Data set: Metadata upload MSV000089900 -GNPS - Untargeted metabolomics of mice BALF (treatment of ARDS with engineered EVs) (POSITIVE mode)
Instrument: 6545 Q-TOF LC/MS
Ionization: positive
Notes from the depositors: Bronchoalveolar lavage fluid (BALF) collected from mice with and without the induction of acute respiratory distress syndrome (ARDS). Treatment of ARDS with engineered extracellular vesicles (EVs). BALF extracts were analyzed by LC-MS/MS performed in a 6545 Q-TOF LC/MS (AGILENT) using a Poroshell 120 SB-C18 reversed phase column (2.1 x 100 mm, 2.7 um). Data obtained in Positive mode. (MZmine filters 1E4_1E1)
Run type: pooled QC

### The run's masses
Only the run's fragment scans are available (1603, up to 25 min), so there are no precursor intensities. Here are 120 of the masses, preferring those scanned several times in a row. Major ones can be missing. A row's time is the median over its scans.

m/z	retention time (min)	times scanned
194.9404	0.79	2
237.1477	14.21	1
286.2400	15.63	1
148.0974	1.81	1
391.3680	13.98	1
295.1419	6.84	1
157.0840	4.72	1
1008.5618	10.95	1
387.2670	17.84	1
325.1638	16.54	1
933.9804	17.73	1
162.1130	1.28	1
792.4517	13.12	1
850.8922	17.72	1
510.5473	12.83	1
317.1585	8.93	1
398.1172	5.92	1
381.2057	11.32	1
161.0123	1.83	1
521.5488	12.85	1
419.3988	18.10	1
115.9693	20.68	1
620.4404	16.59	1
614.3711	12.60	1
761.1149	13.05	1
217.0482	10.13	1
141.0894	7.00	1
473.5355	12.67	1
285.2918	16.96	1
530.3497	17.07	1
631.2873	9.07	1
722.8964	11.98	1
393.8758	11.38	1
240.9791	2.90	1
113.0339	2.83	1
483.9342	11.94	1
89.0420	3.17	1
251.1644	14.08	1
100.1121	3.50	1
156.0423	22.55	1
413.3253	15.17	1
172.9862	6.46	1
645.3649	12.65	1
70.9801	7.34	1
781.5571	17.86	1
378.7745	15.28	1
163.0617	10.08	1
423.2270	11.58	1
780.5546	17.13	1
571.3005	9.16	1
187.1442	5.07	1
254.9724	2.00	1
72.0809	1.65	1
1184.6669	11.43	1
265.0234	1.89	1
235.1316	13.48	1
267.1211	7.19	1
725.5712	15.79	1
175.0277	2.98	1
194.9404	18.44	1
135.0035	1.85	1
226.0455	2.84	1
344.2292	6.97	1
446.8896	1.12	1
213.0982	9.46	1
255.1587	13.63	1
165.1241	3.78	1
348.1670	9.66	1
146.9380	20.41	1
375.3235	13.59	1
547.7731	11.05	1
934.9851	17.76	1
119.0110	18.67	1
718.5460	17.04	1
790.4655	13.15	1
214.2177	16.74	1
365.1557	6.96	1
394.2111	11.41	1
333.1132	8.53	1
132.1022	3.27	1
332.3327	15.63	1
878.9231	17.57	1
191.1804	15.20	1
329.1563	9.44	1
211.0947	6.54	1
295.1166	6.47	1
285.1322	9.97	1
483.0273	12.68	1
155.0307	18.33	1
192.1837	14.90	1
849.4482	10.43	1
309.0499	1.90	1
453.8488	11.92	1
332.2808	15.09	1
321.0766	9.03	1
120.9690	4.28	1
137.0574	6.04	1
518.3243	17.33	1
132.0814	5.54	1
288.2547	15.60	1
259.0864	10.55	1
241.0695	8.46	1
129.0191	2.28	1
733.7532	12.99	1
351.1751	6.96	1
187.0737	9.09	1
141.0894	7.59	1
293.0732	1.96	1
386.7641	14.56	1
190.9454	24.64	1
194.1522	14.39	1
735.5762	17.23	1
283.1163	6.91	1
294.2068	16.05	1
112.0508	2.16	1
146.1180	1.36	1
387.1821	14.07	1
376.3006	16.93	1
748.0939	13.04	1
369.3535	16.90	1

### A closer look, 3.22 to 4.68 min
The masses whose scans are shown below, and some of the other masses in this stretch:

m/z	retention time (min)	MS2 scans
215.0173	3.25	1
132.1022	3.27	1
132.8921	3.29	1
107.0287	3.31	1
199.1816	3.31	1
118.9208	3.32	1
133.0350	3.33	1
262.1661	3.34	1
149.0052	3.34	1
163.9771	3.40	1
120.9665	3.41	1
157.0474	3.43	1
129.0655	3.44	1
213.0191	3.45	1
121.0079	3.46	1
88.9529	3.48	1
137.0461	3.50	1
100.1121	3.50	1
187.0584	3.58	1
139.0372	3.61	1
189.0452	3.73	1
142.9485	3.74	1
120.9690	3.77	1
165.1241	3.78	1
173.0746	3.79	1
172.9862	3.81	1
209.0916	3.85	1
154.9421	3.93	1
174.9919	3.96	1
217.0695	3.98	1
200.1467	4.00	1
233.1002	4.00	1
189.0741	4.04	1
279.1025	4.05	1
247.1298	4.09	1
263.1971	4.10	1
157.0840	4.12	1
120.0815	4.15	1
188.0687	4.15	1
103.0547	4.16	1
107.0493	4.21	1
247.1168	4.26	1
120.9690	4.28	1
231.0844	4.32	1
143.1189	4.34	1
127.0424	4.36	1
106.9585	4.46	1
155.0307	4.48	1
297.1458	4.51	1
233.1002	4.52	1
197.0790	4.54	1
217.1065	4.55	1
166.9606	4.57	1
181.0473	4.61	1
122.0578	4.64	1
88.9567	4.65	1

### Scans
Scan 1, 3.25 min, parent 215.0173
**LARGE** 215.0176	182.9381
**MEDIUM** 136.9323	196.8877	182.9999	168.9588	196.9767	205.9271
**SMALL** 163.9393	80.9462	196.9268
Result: Likely inorganic or metal-containing ion. (p = 0.80)

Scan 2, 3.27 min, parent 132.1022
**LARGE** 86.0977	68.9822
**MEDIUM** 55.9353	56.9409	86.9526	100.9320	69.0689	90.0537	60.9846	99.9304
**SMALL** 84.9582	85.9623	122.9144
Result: Ion formula C6H14NO2+; adduct and structure open.

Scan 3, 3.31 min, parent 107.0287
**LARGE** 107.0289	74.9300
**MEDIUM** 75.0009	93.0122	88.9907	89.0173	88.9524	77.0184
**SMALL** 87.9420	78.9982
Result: Precursor loses H2O to 89.0173, C2H4 to 78.9982, CH2O to 77.0184. No confident formula. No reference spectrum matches.

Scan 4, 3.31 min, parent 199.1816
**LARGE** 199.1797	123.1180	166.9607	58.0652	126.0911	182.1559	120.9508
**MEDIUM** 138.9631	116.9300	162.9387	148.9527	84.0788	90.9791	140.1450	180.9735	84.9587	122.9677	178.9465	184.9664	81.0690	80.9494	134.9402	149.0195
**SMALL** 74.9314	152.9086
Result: Tentatively N-(2,2,6,6-tetramethylpiperidin-4-yl)acetamide, CC(=O)NC1CC(C)(C)NC(C)(C)C1 (C11H22N2O, [M+H]+).

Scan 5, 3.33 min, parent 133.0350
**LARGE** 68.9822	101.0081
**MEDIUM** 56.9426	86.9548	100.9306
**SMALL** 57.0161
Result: Likely magnesium adduct ion: MgC3H9O4+. (p = 0.74)

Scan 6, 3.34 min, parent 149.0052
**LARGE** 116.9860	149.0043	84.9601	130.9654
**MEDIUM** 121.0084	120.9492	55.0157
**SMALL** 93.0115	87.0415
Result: Likely inorganic or metal-containing ion. (p = 0.80)

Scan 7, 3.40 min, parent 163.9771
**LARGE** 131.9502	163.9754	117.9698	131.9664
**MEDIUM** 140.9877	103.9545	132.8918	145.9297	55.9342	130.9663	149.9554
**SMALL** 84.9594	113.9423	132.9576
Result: Likely inorganic or metal-containing ion. (p = 0.80)

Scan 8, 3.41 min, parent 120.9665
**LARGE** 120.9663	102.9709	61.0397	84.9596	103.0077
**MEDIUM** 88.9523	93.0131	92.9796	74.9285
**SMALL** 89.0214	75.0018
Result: Likely inorganic or metal-containing ion. (p = 0.80)

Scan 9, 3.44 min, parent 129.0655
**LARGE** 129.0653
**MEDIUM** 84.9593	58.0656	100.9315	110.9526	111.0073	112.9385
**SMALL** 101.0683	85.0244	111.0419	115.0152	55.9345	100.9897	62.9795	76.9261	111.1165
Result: No confident formula. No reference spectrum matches.

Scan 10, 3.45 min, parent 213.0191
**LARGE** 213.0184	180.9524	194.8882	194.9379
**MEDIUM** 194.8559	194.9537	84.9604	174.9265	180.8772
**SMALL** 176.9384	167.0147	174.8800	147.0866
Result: Likely inorganic or metal-containing ion. (p = 0.65)

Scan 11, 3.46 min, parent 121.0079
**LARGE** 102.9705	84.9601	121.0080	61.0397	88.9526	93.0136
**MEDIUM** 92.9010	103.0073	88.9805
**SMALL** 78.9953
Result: Likely inorganic or metal-containing ion. (p = 0.80)

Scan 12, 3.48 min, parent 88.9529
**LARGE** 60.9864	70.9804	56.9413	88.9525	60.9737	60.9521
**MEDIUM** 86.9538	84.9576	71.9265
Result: Likely inorganic or metal-containing ion. (p = 0.80)

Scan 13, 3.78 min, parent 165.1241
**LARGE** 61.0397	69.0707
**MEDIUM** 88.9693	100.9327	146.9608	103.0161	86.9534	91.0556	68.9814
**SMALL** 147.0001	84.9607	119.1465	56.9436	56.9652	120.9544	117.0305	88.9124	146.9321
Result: Tentative composition C6H17N2O3+. (p = 0.76).
Fragment ions: 69.0707 C5H9+

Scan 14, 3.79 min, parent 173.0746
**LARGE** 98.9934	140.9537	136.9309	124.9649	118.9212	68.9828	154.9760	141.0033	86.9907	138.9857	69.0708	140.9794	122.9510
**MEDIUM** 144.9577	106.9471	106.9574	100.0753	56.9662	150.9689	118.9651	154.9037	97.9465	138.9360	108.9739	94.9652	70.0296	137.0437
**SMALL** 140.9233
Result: No confident formula. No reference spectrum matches.

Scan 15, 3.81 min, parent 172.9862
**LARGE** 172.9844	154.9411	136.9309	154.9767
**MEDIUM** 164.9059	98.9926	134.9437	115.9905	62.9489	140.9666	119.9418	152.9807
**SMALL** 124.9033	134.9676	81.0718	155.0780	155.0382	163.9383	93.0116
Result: Likely inorganic or metal-containing ion. (p = 0.80)

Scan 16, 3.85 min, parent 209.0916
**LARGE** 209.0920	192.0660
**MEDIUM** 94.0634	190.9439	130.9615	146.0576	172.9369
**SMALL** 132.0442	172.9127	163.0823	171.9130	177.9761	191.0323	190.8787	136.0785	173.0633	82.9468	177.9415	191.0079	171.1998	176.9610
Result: Ion formula C10H13N2O3+; adduct and structure open. This scan alone may not settle the call.

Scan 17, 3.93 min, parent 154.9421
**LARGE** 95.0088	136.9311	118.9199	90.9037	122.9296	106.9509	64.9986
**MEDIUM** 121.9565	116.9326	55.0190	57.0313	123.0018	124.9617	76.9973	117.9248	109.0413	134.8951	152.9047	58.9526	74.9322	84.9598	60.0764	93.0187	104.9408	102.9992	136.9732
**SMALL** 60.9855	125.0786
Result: Likely inorganic or metal-containing ion. (p = 0.80)

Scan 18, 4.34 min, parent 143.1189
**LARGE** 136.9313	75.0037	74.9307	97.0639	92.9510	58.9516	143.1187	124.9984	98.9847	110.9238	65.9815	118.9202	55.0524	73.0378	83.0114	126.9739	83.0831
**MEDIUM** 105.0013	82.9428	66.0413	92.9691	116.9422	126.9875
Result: Tentative composition C7H15N2O+. This scan alone may not settle the call. Much of the strong signal is not assigned to this ion.

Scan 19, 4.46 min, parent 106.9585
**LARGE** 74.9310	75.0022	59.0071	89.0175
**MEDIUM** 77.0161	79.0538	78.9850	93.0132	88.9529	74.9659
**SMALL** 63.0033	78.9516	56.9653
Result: Precursor loses CH4O to 74.9310. No confident formula. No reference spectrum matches.

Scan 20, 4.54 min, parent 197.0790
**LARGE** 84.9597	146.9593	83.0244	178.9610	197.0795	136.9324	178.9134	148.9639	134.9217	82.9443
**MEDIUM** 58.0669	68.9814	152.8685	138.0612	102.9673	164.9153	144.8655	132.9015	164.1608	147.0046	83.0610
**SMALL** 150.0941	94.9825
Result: No confident formula. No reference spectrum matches.

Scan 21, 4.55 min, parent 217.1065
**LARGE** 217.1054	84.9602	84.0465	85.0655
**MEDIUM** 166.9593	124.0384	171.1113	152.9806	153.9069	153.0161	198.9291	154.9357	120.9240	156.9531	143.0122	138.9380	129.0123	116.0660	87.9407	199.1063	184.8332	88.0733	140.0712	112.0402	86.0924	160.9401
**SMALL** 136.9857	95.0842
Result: No confident formula. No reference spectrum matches.

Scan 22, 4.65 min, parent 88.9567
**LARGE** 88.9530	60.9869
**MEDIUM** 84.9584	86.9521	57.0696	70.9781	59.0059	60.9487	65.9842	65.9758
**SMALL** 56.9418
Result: Likely inorganic or metal-containing ion. (p = 0.80)

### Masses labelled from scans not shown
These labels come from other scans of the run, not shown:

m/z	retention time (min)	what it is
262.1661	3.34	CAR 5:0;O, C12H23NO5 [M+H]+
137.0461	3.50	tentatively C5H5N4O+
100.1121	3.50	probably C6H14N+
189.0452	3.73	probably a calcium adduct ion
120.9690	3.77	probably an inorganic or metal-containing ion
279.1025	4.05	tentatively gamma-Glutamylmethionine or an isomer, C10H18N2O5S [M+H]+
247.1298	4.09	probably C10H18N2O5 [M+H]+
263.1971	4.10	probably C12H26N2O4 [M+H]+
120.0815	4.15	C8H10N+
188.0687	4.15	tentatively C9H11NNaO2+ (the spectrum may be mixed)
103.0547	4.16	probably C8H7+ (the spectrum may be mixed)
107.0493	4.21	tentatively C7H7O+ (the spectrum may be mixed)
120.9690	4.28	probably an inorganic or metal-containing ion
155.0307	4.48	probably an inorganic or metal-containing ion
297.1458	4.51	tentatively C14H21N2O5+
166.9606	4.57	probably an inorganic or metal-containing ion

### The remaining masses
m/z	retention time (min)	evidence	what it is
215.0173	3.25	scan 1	probably an inorganic or metal-containing ion
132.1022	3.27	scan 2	probably C6H14NO2+
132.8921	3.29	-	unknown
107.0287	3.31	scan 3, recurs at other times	unknown (perhaps background, or a peak's tail)
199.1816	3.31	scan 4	tentatively N-(2,2,6,6-tetramethylpiperidin-4-yl)acetamide, C11H22N2O [M+H]+, usually a lab contaminant
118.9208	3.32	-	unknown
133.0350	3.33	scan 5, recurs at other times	probably a magnesium adduct ion (perhaps background, or a peak's tail)
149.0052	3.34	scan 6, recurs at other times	probably an inorganic or metal-containing ion (perhaps background, or a peak's tail)
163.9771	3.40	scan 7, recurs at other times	probably an inorganic or metal-containing ion (perhaps background, or a peak's tail)
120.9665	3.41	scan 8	probably an inorganic or metal-containing ion
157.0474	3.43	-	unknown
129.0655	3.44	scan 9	unknown
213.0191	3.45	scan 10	probably an inorganic or metal-containing ion
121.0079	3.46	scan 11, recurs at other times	probably an inorganic or metal-containing ion (perhaps background, or a peak's tail)
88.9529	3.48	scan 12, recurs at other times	probably an inorganic or metal-containing ion (perhaps background, or a peak's tail)
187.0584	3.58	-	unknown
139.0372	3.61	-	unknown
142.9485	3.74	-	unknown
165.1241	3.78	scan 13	tentatively C6H17N2O3+
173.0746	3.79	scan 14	unknown
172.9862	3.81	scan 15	probably an inorganic or metal-containing ion
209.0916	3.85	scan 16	probably C10H13N2O3+
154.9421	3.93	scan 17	probably an inorganic or metal-containing ion
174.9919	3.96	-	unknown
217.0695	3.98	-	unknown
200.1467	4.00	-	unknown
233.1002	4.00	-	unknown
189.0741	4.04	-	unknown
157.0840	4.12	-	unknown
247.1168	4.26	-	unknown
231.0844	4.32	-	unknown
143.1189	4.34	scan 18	tentatively C7H15N2O+ (the spectrum may be mixed)
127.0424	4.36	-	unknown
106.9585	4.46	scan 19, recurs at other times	unknown (perhaps background, or a peak's tail)
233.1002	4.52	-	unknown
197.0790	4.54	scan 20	unknown
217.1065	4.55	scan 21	unknown
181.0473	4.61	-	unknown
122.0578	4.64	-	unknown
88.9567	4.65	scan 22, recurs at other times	probably an inorganic or metal-containing ion (perhaps background, or a peak's tail)